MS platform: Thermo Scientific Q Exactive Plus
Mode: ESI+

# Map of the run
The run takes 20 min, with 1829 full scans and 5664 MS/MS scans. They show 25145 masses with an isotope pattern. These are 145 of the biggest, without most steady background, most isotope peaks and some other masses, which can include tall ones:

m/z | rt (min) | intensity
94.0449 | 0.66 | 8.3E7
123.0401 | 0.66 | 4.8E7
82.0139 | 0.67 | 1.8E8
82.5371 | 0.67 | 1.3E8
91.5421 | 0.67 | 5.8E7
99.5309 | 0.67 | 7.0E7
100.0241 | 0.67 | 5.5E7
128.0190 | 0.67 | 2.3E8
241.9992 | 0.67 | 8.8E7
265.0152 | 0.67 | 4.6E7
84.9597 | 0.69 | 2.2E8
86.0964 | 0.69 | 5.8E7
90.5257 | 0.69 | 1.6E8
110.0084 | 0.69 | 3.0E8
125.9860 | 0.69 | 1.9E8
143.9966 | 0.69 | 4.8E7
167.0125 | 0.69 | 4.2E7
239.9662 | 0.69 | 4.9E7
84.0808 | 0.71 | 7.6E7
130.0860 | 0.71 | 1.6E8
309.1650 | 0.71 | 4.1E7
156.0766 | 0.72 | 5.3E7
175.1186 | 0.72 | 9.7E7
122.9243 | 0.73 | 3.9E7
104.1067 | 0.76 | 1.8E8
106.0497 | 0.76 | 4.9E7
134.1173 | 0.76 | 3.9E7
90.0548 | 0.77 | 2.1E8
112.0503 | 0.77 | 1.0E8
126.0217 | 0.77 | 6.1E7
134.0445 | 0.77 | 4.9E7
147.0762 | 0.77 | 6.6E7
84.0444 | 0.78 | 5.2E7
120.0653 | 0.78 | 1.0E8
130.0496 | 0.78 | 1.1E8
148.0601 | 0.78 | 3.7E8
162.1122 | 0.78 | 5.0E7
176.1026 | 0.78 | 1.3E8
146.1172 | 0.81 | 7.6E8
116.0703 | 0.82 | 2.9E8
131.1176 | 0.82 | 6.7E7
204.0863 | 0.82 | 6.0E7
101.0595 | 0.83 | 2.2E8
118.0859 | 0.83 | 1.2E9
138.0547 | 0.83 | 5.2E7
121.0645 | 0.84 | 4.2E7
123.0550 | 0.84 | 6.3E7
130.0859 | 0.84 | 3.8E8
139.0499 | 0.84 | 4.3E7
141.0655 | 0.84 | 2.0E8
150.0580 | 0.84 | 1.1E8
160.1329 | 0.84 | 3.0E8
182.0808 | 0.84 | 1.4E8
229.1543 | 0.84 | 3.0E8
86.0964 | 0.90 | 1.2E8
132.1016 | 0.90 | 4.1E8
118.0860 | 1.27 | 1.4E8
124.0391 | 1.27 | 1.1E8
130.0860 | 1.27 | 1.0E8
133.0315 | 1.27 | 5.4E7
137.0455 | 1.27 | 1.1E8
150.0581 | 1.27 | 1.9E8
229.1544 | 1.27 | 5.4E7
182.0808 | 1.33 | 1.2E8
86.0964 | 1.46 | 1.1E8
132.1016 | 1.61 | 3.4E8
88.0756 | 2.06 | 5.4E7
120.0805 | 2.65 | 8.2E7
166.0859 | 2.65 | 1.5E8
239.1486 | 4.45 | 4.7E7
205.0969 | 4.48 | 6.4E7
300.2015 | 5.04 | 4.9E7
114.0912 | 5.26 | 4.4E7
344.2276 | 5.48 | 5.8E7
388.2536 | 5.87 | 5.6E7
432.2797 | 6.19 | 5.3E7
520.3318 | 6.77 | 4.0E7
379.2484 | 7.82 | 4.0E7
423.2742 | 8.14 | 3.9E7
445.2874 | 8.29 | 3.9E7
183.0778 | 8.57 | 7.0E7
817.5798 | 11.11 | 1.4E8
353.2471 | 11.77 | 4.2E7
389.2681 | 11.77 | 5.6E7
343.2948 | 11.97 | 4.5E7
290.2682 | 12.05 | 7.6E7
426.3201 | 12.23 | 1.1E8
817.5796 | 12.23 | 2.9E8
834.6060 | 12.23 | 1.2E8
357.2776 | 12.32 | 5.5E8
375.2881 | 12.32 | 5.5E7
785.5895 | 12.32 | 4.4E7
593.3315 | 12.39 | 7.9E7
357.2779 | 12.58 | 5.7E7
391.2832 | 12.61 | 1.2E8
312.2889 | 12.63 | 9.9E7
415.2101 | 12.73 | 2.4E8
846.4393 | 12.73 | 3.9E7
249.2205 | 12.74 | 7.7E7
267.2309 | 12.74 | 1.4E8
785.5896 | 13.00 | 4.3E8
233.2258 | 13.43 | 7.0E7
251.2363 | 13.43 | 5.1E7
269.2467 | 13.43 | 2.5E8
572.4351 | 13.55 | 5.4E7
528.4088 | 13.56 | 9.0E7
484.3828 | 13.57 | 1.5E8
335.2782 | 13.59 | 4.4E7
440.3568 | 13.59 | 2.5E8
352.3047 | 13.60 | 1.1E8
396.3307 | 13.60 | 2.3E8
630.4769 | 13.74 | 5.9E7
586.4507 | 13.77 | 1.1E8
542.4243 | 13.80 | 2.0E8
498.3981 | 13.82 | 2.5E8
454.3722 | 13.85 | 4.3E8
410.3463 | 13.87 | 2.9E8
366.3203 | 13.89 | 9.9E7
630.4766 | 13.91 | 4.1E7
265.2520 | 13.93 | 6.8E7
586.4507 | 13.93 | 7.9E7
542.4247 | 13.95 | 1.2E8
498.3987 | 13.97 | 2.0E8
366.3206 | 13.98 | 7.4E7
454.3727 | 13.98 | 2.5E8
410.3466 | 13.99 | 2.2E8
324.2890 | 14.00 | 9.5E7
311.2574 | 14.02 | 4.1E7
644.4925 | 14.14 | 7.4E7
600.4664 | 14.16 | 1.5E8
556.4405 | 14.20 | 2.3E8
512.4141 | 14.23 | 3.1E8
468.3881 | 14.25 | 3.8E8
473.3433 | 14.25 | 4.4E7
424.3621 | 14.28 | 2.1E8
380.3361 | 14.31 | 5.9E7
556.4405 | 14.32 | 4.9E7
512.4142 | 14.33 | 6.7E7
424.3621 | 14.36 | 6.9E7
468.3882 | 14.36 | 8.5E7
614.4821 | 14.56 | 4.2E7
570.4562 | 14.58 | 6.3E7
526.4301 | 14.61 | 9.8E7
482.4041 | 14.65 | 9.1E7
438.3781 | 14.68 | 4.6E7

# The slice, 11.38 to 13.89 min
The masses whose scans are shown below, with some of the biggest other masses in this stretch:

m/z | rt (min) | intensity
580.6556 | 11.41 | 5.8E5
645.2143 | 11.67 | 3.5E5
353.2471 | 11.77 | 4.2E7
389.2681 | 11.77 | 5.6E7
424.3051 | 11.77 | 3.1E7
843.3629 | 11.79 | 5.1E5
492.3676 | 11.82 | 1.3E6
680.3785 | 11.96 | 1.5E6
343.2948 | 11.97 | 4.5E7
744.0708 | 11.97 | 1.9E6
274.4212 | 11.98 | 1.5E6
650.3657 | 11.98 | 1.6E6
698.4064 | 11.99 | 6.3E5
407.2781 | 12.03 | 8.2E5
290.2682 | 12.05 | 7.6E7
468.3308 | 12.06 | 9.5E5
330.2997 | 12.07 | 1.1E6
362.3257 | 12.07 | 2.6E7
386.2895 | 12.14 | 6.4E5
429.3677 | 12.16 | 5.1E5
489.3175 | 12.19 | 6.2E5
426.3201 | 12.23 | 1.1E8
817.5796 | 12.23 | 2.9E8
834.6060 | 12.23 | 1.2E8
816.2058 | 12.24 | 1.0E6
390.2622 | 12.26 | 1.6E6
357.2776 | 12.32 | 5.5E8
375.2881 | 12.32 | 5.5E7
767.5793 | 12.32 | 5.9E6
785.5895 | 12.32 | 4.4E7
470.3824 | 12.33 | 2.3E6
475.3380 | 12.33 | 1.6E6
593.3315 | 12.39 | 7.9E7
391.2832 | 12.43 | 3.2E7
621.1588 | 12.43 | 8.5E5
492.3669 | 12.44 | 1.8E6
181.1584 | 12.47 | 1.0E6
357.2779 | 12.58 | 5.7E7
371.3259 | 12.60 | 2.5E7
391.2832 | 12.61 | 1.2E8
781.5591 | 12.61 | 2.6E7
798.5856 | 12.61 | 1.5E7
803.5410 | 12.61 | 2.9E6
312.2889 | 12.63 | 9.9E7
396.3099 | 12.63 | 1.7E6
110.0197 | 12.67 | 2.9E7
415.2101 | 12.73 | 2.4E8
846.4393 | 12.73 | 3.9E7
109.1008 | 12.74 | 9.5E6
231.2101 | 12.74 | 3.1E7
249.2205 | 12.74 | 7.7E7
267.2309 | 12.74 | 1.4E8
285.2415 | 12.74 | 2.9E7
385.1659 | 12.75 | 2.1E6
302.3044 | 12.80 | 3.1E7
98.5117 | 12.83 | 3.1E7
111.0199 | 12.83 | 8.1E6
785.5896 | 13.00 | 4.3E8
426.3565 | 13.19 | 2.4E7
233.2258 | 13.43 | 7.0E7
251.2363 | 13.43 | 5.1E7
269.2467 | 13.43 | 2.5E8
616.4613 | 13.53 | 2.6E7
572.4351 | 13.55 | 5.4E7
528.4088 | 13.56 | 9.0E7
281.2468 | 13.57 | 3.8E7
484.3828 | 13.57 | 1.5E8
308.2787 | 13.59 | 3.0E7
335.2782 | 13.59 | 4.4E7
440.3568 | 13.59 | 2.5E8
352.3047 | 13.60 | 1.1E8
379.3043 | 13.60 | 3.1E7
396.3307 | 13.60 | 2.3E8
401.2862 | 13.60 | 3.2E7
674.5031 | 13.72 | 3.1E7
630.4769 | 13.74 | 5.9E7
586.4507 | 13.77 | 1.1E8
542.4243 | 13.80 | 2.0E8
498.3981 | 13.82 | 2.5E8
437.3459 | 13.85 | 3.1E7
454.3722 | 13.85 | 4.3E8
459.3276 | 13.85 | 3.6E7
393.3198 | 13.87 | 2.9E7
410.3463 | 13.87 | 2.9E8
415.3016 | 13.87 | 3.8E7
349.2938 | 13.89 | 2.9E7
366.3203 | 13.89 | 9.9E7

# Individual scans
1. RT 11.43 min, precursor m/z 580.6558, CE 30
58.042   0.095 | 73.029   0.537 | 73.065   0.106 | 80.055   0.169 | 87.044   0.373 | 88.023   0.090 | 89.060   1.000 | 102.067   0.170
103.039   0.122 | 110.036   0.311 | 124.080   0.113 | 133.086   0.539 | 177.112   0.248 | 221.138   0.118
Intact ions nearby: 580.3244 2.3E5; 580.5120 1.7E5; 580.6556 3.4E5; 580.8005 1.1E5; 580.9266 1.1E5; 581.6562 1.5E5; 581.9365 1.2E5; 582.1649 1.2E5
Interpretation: Low-mass fragments fit 103.039 C4H7O3+, 89.060 C4H9O2+, 87.044 C4H7O2+, 73.065 C4H9O+, 73.029 C3H5O2+. The spectrum may be mixed.

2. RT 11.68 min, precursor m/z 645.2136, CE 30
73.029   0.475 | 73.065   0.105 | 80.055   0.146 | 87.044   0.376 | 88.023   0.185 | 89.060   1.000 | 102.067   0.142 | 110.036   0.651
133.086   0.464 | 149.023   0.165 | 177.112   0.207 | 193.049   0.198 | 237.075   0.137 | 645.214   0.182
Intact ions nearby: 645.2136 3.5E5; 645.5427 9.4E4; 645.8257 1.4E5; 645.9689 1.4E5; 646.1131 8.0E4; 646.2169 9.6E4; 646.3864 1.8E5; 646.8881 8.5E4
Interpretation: Ranked ion formulas (unconfirmed): C30H38NaO14+ 0.54. If right, neutral C30H38O14, [M+Na]+. Under C30H38NaO14+: assigned ions: 237.075 C12H13O5+, 193.049 C10H9O4+, 177.112 C8H17O4+, 149.023 C8H5O3+, 89.060 C4H9O2+, 87.044 C4H7O2+, 73.065 C4H9O+, 73.029 C3H5O2+. The spectrum may be mixed.

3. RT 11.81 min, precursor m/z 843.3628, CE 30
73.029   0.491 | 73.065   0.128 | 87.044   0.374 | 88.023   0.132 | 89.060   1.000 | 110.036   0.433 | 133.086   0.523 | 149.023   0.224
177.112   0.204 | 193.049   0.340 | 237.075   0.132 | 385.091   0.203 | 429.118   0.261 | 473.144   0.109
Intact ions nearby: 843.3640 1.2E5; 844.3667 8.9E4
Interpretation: Tentative composition C40H59O19+. Another ion of the same compound would help confirm this. (p = 0.77).
Peak formulas, by exact mass:
- 73.029 C3H5O2+
- 73.065 C4H9O+
- 87.044 C4H7O2+
- 89.060 C4H9O2+
- 110.036 C6H6O2+•
- 149.023 C8H5O3+
- 177.112 C8H17O4+
- 193.049 C10H9O4+
- 237.075 C12H13O5+
- 385.091 C20H17O8+
- 429.118 C22H21O9+
- 473.144 C24H25O10+

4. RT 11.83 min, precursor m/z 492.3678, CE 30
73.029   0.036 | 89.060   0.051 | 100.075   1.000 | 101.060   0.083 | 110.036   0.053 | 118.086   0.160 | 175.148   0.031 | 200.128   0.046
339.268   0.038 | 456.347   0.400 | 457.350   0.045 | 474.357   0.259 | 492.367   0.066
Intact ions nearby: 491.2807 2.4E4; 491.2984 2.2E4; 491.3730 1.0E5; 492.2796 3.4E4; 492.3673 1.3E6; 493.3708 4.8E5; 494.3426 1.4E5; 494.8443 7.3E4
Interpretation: [M+H]+ of C29H49NO5; probably Val-DCA, CC(C)C(NC(=O)CCC(C)C1CCC2C3CCC4CC(O)CCC4(C)C3CC(O)C12C)C(=O)O or a near isomer. (p = 0.71). Likely class: Steroids and steroid derivatives.
Peak formulas, by exact mass:
- 100.075 C5H10NO+
- 101.060 C5H9O2+
- 118.086 C5H12NO2+
- 200.128 C10H18NO3+
- 456.347 C29H46NO3+ (loss of 2 H2O)
- 474.357 C29H48NO4+ (loss of H2O)
- 492.367 C29H50NO5+ precursor

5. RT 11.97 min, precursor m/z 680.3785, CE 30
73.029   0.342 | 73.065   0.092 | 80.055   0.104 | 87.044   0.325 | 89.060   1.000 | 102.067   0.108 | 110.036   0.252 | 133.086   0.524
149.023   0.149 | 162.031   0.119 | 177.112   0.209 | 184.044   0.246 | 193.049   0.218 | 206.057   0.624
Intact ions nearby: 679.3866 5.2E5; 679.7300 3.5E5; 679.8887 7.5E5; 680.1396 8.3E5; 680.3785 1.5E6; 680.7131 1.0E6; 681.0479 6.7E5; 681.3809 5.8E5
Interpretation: Ranked ion formulas (unconfirmed): C39H54NO9+ 0.50. If right, neutral C39H53NO9, [M+H]+. Under C39H54NO9+: fragment formulas: 193.049 C10H9O4+, 184.044 C4H10NO7+, 149.023 C8H5O3+, 87.044 C4H7O2+, 73.065 C4H9O+, 73.029 C3H5O2+. The spectrum may be mixed.

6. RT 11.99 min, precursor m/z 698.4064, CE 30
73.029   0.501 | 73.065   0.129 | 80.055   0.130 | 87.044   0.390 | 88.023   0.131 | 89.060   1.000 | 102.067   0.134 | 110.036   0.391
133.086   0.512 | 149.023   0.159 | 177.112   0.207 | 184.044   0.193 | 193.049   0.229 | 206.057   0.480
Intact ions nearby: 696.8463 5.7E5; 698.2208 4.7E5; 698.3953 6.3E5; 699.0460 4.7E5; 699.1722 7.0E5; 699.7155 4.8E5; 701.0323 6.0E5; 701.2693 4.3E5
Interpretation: Low-mass fragments fit 89.060 C4H9O2+, 87.044 C4H7O2+, 73.065 C4H9O+, 73.029 C3H5O2+.

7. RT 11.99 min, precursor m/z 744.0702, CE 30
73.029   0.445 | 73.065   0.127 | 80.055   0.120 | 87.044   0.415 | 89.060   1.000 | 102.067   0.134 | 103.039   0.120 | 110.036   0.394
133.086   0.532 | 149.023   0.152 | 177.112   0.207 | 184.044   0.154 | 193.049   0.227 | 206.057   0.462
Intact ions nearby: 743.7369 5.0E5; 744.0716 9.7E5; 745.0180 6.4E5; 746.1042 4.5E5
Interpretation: Low-mass fragments fit 103.039 C4H7O3+, 89.060 C4H9O2+, 87.044 C4H7O2+, 73.065 C4H9O+, 73.029 C3H5O2+.

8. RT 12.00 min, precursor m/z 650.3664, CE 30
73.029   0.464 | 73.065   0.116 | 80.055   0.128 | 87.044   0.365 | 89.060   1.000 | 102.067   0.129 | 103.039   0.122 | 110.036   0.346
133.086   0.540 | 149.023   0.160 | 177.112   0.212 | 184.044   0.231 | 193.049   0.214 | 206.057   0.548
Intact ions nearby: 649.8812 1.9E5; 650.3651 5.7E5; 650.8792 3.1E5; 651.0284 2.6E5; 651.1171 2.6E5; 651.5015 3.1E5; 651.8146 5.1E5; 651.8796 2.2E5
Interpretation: Low-mass fragments fit 103.039 C4H7O3+, 89.060 C4H9O2+, 87.044 C4H7O2+, 73.065 C4H9O+, 73.029 C3H5O2+. Ranked ion formulas (unconfirmed): C38H52NO8+ 0.16; C31H57NO11P+ 0.12. The spectrum may be mixed.

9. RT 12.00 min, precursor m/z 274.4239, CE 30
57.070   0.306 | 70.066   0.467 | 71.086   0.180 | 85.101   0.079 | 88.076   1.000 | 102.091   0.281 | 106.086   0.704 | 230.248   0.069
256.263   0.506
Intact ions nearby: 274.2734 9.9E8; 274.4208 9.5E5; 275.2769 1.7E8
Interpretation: Low-mass fragments fit 71.086 C5H11+, 70.066 C4H8N+, 57.070 C4H9+.

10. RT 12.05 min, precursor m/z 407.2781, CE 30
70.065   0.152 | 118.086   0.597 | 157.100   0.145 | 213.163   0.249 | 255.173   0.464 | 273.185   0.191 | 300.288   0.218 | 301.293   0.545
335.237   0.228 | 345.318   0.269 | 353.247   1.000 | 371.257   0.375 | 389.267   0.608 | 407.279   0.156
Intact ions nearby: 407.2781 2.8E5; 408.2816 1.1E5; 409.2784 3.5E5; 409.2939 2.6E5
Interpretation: Mass differences fit H2O to 389.267, 2 H2O to 371.257, 3 H2O to 353.247. Low-mass fragments fit 157.100 C12H13+, 118.086 C5H12NO2+, 70.065 C4H8N+.

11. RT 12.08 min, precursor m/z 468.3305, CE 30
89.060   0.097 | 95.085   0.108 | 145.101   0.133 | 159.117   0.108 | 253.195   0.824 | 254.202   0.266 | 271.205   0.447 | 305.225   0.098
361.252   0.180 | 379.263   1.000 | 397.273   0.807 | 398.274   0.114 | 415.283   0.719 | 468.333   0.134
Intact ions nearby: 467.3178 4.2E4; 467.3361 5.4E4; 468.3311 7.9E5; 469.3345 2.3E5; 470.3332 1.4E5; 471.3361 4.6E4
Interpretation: Likely formula C26H42O6 ([M+NH4]+, ion C26H46NO6+). (p = 0.82). Likely class: Steroids and steroid derivatives.
Peak formulas, by exact mass:
- 95.085 C7H11+
- 145.101 C11H13+
- 159.117 C12H15+
- 253.195 C19H25+
- 254.202 C19H26+•
- 305.225 C23H29+
- 379.263 C26H35O2+
- 397.273 C26H37O3+
- 415.283 C26H39O4+ (loss of 2 H2O + NH3)
- 468.333 C26H46NO6+ precursor

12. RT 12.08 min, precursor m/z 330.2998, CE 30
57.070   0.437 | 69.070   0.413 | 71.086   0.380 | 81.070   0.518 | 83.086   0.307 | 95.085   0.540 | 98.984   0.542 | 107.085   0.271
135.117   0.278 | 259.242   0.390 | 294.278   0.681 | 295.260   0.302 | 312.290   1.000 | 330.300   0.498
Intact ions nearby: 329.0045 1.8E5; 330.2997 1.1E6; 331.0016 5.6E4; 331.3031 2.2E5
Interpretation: Likely formula C19H39NO3 ([M+H]+, ion C19H40NO3+). (p = 0.84).
Peak formulas, by exact mass:
- 57.070 C4H9+
- 69.070 C5H9+
- 71.086 C5H11+
- 81.070 C6H9+
- 83.086 C6H11+
- 95.085 C7H11+
- 107.085 C8H11+
- 135.117 C10H15+
- 259.242 C19H31+
- 294.278 C19H36NO+ (loss of 2 H2O)
- 312.290 C19H38NO2+ (loss of H2O)
- 330.300 C19H40NO3+ precursor

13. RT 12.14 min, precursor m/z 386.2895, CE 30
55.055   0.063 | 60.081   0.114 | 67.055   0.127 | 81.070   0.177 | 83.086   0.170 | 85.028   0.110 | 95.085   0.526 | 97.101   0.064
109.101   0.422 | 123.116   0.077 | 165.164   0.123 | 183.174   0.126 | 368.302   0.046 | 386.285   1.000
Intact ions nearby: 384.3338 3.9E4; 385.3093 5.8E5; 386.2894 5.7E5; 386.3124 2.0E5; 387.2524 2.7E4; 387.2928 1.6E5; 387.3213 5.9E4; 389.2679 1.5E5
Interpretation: Ranked ion formulas (unconfirmed): C21H40NO5+ 0.89. Under C21H40NO5+: assigned ions: 183.174 C12H23O+, 165.164 C12H21+, 123.116 C9H15+, 109.101 C8H13+, 97.101 C7H13+, 95.085 C7H11+, 85.028 C4H5O2+, 83.086 C6H11+, 81.070 C6H9+, 67.055 C5H7+, 60.081 C3H10N+, 55.055 C4H7+.

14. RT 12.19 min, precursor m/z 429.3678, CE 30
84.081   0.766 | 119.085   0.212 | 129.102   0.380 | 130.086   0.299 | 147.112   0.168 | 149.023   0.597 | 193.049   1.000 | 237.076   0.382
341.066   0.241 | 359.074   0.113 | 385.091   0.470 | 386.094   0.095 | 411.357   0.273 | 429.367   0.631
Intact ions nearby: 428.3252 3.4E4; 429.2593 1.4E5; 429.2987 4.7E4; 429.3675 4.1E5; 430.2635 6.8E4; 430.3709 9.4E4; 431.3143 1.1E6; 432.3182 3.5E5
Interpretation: Tentative composition C24H49N2O4+.

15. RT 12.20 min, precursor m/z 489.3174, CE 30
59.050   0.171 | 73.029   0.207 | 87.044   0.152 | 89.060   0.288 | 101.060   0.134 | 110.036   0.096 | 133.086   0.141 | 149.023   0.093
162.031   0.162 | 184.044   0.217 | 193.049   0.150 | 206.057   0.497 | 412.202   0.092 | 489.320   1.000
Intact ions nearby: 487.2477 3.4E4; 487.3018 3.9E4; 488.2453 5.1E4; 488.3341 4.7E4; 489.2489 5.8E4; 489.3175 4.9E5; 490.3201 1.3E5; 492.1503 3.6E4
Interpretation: Likely formula C27H46O6 ([M+Na]+, ion C27H46NaO6+). (p = 0.84). Likely class: Steroids and steroid derivatives. Another ion of the same compound would help confirm this.
Peak formulas, by exact mass:
- 59.050 C3H7O+
- 73.029 C3H5O2+
- 87.044 C4H7O2+
- 101.060 C5H9O2+
- 110.036 C6H6O2+•
- 149.023 C8H5O3+
- 162.031 C9H6O3+•
- 193.049 C10H9O4+
- 206.057 C11H10O4+•
- 489.320 C27H46NaO6+ precursor

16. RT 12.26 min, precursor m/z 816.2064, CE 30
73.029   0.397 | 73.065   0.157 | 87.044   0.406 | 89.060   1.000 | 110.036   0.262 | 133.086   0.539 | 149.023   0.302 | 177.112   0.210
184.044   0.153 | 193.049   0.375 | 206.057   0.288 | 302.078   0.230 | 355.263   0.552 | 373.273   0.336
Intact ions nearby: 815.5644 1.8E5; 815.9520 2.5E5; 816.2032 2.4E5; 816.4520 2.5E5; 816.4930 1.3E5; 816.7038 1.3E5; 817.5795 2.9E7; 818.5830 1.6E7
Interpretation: Low-mass fragments fit 89.060 C4H9O2+, 87.044 C4H7O2+, 73.065 C4H9O+, 73.029 C3H5O2+. The spectrum may be mixed.

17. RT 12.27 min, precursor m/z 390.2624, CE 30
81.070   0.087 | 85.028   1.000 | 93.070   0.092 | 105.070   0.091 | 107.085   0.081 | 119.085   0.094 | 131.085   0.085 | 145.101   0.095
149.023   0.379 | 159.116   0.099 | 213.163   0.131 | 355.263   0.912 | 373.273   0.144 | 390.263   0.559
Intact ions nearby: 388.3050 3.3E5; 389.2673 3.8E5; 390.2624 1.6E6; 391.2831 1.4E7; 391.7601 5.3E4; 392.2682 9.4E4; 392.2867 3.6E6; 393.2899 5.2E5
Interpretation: Composition C23H36NO4+; not identified further. This scan alone may not settle the call. (p = 0.91).
Peak formulas, by exact mass:
- 81.070 C6H9+
- 85.028 C4H5O2+
- 93.070 C7H9+
- 105.070 C8H9+
- 107.085 C8H11+
- 119.085 C9H11+
- 131.085 C10H11+
- 145.101 C11H13+
- 149.023 C8H5O3+
- 159.116 C12H15+
- 213.163 C16H21+
- 390.263 C23H36NO4+ precursor

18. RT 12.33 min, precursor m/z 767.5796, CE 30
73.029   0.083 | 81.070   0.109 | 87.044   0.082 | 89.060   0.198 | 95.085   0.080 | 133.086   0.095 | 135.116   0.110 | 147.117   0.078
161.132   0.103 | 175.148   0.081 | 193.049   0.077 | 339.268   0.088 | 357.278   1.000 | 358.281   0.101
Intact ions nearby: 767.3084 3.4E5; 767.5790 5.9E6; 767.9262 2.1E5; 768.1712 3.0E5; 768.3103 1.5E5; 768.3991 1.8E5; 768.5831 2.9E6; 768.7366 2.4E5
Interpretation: Tentatively CC(CCC(=O)OC1CCC2(C)C(CCC3C2CC(O)C2(C)C(C(C)CCC(=O)O)CCC32)C1)C1CCC2C3CCC4CC(O)CCC4(C)C3CC(O)C12C or a related isomer (C48H78O7, [M+H]+). (p = 0.51). Likely class: Steroids and steroid derivatives.
Peak formulas, by exact mass:
- 73.029 C3H5O2+
- 81.070 C6H9+
- 87.044 C4H7O2+
- 95.085 C7H11+
- 135.116 C10H15+
- 147.117 C11H15+
- 161.132 C12H17+
- 175.148 C13H19+
- 193.049 C10H9O4+
- 339.268 C24H35O+
- 357.278 C24H37O2+

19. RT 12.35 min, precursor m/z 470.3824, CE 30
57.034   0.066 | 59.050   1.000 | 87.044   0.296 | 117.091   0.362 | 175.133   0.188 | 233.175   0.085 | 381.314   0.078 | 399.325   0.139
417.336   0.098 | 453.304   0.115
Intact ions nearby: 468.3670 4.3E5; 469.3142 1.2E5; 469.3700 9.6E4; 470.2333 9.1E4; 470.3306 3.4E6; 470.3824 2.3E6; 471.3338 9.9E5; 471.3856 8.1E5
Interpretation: Tentatively 5beta-cholestane-3alpha,7alpha,12alpha,24,26-pentol, CC(CO)C(O)CCC(C)C1CCC2C3C(O)CC4CC(O)CCC4(C)C3CC(O)C12C or a related isomer (C27H48O5, [M+NH4]+). (p = 0.69) The spectrum may be mixed.
Peak formulas, by exact mass:
- 57.034 C3H5O+
- 59.050 C3H7O+
- 87.044 C4H7O2+
- 117.091 C6H13O2+
- 175.133 C9H19O3+
- 233.175 C12H25O4+
- 381.314 C27H41O+
- 399.325 C27H43O2+
- 417.336 C27H45O3+ (loss of 2 H2O + NH3)

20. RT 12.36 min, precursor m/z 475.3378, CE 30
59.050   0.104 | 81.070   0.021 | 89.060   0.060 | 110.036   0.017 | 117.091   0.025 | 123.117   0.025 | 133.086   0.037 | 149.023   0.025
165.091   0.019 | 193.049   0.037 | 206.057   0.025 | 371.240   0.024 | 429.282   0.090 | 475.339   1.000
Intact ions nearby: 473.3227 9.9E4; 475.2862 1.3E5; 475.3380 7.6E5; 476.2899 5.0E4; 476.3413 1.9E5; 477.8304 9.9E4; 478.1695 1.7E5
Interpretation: Appears at about the same time as scan 19, and the two masses fit one molecule, C27H48O5, as [M+NH4]+ there and [M+Na]+ here. Tentatively 5beta-cholestane-3alpha,7alpha,12alpha,24,26-pentol, CC(CO)C(O)CCC(C)C1CCC2C3C(O)CC4CC(O)CCC4(C)C3CC(O)C12C or a related isomer (C27H48O5, [M+Na]+). Another ion of the same compound would help confirm this. (p = 0.69).
Peak formulas, by exact mass:
- 59.050 C3H7O+
- 81.070 C6H9+
- 110.036 C6H6O2+•
- 117.091 C6H13O2+
- 123.117 C9H15+
- 149.023 C8H5O3+
- 165.091 C10H13O2+
- 475.339 C27H48NaO5+ precursor

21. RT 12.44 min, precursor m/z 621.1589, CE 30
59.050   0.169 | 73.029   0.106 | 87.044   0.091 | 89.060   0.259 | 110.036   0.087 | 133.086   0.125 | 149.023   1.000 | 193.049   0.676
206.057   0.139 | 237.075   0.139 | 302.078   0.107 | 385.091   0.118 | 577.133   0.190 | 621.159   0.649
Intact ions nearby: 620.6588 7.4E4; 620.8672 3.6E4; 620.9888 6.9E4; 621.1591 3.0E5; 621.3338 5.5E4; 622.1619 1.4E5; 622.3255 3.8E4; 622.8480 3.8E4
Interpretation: [M+H]+ of C32H28O13; best candidate, uncertain: O=C1OCCOCCOC(=O)c2ccc(cc2)C(=O)OCCOC(=O)c2ccc(cc2)C(=O)OCCOC(=O)c2ccc1cc2. (p = 0.51).
Ranked candidates for C32H28O13 [M+H]+:
- O=C1OCCOCCOC(=O)c2ccc(cc2)C(=O)OCCOC(=O)c2ccc(cc2)C(=O)OCCOC(=O)c2ccc1cc2 (0.51)
- something else (0.49)
Peak formulas, by exact mass:
- 59.050 C3H7O+
- 73.029 C3H5O2+
- 87.044 C4H7O2+
- 89.060 C4H9O2+
- 149.023 C8H5O3+
- 193.049 C10H9O4+
- 206.057 C11H10O4+•
- 237.075 C12H13O5+
- 302.078 C16H14O6+•
- 385.091 C20H17O8+
- 577.133 C30H25O12+ (loss of C2H4O)
- 621.159 C32H29O13+ precursor

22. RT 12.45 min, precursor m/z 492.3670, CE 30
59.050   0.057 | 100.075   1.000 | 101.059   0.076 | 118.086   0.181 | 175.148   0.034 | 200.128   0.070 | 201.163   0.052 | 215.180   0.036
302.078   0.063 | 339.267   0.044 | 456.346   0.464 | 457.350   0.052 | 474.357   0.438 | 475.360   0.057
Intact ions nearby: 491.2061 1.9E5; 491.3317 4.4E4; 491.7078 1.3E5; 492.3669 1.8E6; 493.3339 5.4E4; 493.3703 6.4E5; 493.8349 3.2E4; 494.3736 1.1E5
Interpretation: [M+H]+ of C29H49NO5; probably Val-DCA, CC(C)C(NC(=O)CCC(C)C1CCC2C3CCC4CC(O)CCC4(C)C3CC(O)C12C)C(=O)O or a near isomer. (p = 0.71). Likely class: Steroids and steroid derivatives.
Peak formulas, by exact mass:
- 59.050 C3H7O+
- 100.075 C5H10NO+
- 101.059 C5H9O2+
- 118.086 C5H12NO2+
- 200.128 C10H18NO3+
- 201.163 C15H21+
- 456.346 C29H46NO3+ (loss of 2 H2O)
- 474.357 C29H48NO4+ (loss of H2O)

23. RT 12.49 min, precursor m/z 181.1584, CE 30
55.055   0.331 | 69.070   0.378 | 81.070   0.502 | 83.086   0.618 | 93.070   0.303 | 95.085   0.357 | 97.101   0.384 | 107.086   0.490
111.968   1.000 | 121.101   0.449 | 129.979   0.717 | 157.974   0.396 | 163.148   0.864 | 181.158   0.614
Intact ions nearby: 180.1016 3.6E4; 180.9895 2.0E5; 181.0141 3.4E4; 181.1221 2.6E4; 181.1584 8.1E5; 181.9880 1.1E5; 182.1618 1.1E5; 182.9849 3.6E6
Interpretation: Composition C12H21O+; not identified further. (p = 1.00).
Peak formulas, by exact mass:
- 55.055 C4H7+
- 69.070 C5H9+
- 81.070 C6H9+
- 83.086 C6H11+ (loss of C6H10O)
- 93.070 C7H9+ (loss of C5H12O)
- 95.085 C7H11+ (loss of C5H10O)
- 97.101 C7H13+ (loss of C5H8O)
- 107.086 C8H11+ (loss of C4H10O)
- 121.101 C9H13+ (loss of C3H8O)
- 163.148 C12H19+ (loss of H2O)
- 181.158 C12H21O+ precursor

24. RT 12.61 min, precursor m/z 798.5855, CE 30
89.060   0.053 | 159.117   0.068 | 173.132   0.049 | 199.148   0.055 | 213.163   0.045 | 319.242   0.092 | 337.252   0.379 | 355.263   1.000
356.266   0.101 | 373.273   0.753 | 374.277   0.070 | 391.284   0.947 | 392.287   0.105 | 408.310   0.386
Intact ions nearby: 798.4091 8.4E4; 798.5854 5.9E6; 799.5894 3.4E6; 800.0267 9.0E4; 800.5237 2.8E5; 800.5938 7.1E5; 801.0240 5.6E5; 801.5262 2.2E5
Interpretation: Tentatively 7alpha-hydroxy-3-oxo-5beta-cholan-24-oate, CC(CCC(=O)O)C1CCC2C3C(O)CC4CC(=O)CCC4(C)C3CCC12C or a related isomer (C24H38O4, [2M+NH4]+). (p = 0.64). Likely class: Steroids and steroid derivatives. Another ion of the same compound would help confirm this.
Peak formulas, by exact mass:
- 159.117 C12H15+
- 173.132 C13H17+
- 199.148 C15H19+
- 213.163 C16H21+
- 319.242 C24H31+
- 337.252 C24H33O+
- 355.263 C24H35O2+
- 373.273 C24H37O3+
- 391.284 C24H39O4+
- 408.310 C24H42NO4+

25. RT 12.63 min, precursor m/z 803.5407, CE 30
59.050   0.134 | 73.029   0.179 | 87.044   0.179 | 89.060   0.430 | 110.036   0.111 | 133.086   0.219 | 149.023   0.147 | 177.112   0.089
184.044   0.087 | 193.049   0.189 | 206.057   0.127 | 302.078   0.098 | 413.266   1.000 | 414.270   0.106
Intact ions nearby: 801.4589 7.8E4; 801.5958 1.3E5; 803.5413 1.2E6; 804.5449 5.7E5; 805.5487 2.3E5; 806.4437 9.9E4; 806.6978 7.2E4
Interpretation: Appears at about the same time as scan 24, and together they fit one molecule, C24H38O4, as [2M+NH4]+ there and [2M+Na]+ here. So this ion is probably C48H76NaO8+.
Peak formulas, by exact mass:
- 59.050 C3H7O+
- 73.029 C3H5O2+
- 87.044 C4H7O2+
- 110.036 C6H6O2+•
- 149.023 C8H5O3+
- 193.049 C10H9O4+
- 206.057 C11H10O4+•
- 413.266 C24H38NaO4+

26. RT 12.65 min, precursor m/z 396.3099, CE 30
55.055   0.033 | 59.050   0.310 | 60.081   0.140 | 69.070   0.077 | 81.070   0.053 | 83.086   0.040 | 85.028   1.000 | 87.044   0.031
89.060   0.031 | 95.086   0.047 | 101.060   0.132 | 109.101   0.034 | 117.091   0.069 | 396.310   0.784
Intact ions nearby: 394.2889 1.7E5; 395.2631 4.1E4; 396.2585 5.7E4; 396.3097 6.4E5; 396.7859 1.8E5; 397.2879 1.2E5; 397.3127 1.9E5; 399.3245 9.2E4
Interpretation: Composition C23H42NO4+; not identified further. (p = 1.00). Likely class: Fatty Acyls.
Peak formulas, by exact mass:
- 59.050 C3H7O+
- 60.081 C3H10N+
- 69.070 C5H9+
- 81.070 C6H9+
- 85.028 C4H5O2+
- 95.086 C7H11+
- 101.060 C5H9O2+
- 117.091 C6H13O2+
- 396.310 C23H42NO4+ precursor

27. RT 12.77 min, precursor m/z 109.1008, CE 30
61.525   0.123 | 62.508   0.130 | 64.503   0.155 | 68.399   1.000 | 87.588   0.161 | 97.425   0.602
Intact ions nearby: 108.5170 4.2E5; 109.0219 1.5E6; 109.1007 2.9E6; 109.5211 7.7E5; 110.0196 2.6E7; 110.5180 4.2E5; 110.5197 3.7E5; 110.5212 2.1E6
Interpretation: Composition C8H13+; not identified further. May be an in-source fragment. Some main peaks are unassigned, so the spectrum may be mixed. The spectrum may be mixed.

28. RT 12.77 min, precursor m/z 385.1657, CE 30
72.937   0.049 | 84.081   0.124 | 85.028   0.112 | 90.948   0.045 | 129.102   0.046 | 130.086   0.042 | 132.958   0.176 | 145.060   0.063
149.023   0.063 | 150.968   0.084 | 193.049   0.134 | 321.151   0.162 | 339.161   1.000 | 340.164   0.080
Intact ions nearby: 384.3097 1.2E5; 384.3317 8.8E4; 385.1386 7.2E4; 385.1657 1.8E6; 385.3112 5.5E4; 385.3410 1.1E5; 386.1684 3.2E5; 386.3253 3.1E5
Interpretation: Mass differences fit CH2O2 to 339.161, CH2O2 + H2O to 321.151. Low-mass fragments fit 145.060 C5H9N2O3+, 85.028 C4H5O2+, 84.081 C5H10N+.

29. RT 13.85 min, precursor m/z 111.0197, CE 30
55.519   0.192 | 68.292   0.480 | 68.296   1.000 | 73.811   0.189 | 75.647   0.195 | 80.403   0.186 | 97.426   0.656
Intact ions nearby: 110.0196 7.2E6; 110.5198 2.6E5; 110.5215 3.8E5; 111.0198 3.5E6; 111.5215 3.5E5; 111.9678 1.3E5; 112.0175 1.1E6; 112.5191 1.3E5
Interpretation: Reads as inorganic or metal-containing ion. This scan alone may not settle the call. (p = 0.78)

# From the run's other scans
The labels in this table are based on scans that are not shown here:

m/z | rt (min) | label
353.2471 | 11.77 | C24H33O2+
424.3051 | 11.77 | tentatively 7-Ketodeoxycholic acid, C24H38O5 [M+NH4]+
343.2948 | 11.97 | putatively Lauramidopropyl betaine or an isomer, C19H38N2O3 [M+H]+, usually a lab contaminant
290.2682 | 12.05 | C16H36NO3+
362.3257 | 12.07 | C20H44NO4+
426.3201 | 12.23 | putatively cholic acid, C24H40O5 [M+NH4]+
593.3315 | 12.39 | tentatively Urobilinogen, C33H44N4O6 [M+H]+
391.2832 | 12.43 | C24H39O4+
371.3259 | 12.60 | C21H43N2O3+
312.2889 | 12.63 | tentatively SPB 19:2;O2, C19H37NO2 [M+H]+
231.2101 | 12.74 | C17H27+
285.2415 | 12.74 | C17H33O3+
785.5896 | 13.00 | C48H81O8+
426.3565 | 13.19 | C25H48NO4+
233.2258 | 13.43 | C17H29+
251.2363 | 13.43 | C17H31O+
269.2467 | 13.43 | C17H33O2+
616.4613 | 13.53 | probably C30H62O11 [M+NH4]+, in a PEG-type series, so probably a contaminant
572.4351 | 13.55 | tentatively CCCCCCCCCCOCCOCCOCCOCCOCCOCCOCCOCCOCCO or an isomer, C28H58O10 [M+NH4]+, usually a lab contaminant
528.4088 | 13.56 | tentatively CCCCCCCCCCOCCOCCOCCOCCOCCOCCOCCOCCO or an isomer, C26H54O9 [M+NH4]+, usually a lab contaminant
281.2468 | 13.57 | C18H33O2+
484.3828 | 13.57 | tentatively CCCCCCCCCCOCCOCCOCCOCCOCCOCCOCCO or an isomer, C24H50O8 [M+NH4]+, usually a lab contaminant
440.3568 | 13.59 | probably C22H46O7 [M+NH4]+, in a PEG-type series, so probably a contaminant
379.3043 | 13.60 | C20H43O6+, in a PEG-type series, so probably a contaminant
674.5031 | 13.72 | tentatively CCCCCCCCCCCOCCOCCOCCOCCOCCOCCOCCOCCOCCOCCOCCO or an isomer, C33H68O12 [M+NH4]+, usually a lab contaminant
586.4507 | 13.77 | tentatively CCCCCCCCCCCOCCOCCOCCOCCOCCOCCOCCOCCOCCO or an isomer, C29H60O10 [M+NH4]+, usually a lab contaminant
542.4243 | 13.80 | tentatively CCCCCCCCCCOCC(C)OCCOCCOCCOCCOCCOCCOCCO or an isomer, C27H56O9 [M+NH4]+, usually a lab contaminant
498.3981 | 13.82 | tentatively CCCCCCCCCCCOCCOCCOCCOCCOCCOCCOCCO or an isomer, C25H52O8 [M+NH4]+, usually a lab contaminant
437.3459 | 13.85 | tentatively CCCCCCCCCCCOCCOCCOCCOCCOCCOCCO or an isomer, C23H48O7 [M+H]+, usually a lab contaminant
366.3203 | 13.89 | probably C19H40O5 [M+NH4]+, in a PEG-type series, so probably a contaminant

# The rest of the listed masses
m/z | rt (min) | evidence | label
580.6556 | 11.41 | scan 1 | no label
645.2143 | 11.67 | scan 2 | no label
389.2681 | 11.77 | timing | probably [M+H-H2O]+ of the molecule that gives 424.3051 (tentatively 7-Ketodeoxycholic acid)
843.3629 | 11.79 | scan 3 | tentatively C40H59O19+
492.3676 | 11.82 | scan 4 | likely Val-DCA or an isomer, C29H49NO5 [M+H]+
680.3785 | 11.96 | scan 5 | no label
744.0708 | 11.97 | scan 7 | no label
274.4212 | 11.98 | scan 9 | no label
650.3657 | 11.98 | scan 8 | no label
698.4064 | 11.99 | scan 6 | no label
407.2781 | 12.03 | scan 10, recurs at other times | no label (perhaps background, or a peak's tail)
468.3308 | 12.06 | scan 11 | probably C26H42O6 [M+NH4]+
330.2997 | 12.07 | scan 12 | probably C19H39NO3 [M+H]+
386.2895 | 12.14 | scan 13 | no label
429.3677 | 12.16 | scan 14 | tentatively C24H49N2O4+
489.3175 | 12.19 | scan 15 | probably C27H46O6 [M+Na]+
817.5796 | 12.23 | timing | probably [2M+H]+ of the molecule that gives 426.3201 (putatively cholic acid)
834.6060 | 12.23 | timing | probably [2M+NH4]+ of the molecule that gives 426.3201 (putatively cholic acid)
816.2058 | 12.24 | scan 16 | no label
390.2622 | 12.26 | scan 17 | probably C23H36NO4+
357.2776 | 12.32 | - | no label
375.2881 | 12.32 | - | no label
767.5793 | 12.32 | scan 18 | tentatively CC(CCC(=O)OC1CCC2(C)C(CCC3C2CC(O)C2(C)C(C(C)CCC(=O)O)CCC32)C1)C1CCC2C3CCC4CC(O)CCC4(C)C3CC(O)C12C or an isomer, C48H78O7 [M+H]+
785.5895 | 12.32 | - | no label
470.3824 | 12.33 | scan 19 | tentatively 5beta-cholestane-3alpha,7alpha,12alpha,24,26-pentol or an isomer, C27H48O5 [M+NH4]+ (the spectrum may be mixed)
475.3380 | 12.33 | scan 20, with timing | probably [M+Na]+ of the molecule that gives 470.3824 (C27H48O5)
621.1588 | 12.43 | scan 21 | tentatively O=C1OCCOCCOC(=O)c2ccc(cc2)C(=O)OCCOC(=O)c2ccc(cc2)C(=O)OCCOC(=O)c2ccc1cc2, C32H28O13 [M+H]+, usually a lab contaminant
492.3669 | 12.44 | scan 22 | likely Val-DCA or an isomer, C29H49NO5 [M+H]+
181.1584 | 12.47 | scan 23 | C12H21O+
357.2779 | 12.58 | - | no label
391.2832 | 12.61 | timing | probably [M+H]+ of the molecule that gives 798.5856 (tentatively 7alpha-hydroxy-3-oxo-5beta-cholan-24-oate or an isomer)
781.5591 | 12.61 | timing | probably [2M+H]+ of the molecule that gives 798.5856 (tentatively 7alpha-hydroxy-3-oxo-5beta-cholan-24-oate or an isomer)
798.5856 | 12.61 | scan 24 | tentatively 7alpha-hydroxy-3-oxo-5beta-cholan-24-oate or an isomer, C24H38O4 [2M+NH4]+
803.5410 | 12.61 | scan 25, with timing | probably [2M+Na]+ of the molecule that gives 798.5856 (tentatively 7alpha-hydroxy-3-oxo-5beta-cholan-24-oate or an isomer)
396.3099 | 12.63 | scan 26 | C23H42NO4+
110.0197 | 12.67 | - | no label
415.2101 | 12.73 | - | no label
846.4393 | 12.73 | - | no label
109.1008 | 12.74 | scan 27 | probably C8H13+ (the spectrum may be mixed)
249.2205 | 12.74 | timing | probably [M+H-2H2O]+ of the molecule that gives 285.2415 (C17H32O3)
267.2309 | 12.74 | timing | probably [M+H-H2O]+ of the molecule that gives 285.2415 (C17H32O3)
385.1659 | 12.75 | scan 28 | no label
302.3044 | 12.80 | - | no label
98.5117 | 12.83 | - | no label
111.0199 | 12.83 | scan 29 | probably an inorganic or metal-containing ion
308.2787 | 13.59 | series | probably an ethoxylated polymer, in a series with steps of C2H4O
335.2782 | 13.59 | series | probably an ethoxylated polymer, in a series with steps of C2H4O
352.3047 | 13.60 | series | probably an ethoxylated polymer, in a series with steps of C2H4O
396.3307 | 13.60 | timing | probably [M+NH4]+ of the molecule that gives 379.3043 (C20H42O6), in a PEG-type series, so probably a contaminant
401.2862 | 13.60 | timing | probably [M+Na]+ of the molecule that gives 379.3043 (C20H42O6), in a PEG-type series, so probably a contaminant
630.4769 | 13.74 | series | probably an ethoxylated polymer, in a series with steps of C2H4O
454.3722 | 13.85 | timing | probably [M+NH4]+ of the molecule that gives 437.3459 (tentatively CCCCCCCCCCCOCCOCCOCCOCCOCCOCCO or an isomer), usually a lab contaminant
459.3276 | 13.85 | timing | probably [M+Na]+ of the molecule that gives 437.3459 (tentatively CCCCCCCCCCCOCCOCCOCCOCCOCCOCCO or an isomer), usually a lab contaminant
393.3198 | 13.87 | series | probably an ethoxylated polymer, in a series with steps of C2H4O
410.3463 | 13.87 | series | probably an ethoxylated polymer, in a series with steps of C2H4O
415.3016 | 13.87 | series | probably an ethoxylated polymer, in a series with steps of C2H4O
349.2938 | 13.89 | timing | probably [M+H]+ of the molecule that gives 366.3203 (C19H40O5), in a PEG-type series, so probably a contaminant

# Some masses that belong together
- At 11.77 min, 2 masses probably come from one molecule, tentatively 7-Ketodeoxycholic acid (C24H38O5): 424.3051 [M+NH4]+ and 389.2681 [M+H-H2O]+.
- At 12.23 min, 3 masses probably come from one molecule, putatively cholic acid (C24H40O5): 426.3201 [M+NH4]+, 817.5796 [2M+H]+ and 834.6060 [2M+NH4]+.
- At 12.33 min, 2 masses probably come from one molecule, tentatively 5beta-cholestane-3alpha,7alpha,12alpha,24,26-pentol or an isomer (C27H48O5): 470.3824 [M+NH4]+ and 475.3380 [M+Na]+.
- At 12.61 min, 4 masses probably come from one molecule, tentatively 7alpha-hydroxy-3-oxo-5beta-cholan-24-oate or an isomer (C24H38O4): 798.5856 [2M+NH4]+, 391.2832 [M+H]+, 781.5591 [2M+H]+ and 803.5410 [2M+Na]+.
- At 12.74 min, 3 masses probably come from one molecule, C17H32O3: 285.2415 [M+H]+, 267.2309 [M+H-H2O]+ and 249.2205 [M+H-2H2O]+.
- At 13.60 min, 3 masses probably come from one molecule, C20H42O6, in a PEG-type series, so probably a contaminant: 379.3043 [M+H]+, 401.2862 [M+Na]+ and 396.3307 [M+NH4]+.
- At 13.85 min, 3 masses probably come from one molecule, tentatively CCCCCCCCCCCOCCOCCOCCOCCOCCOCCO or an isomer (C23H48O7), usually a lab contaminant: 437.3459 [M+H]+, 459.3276 [M+Na]+ and 454.3722 [M+NH4]+.
- At 13.89 min, 2 masses probably come from one molecule, C19H40O5, in a PEG-type series, so probably a contaminant: 366.3203 [M+NH4]+ and 349.2938 [M+H]+.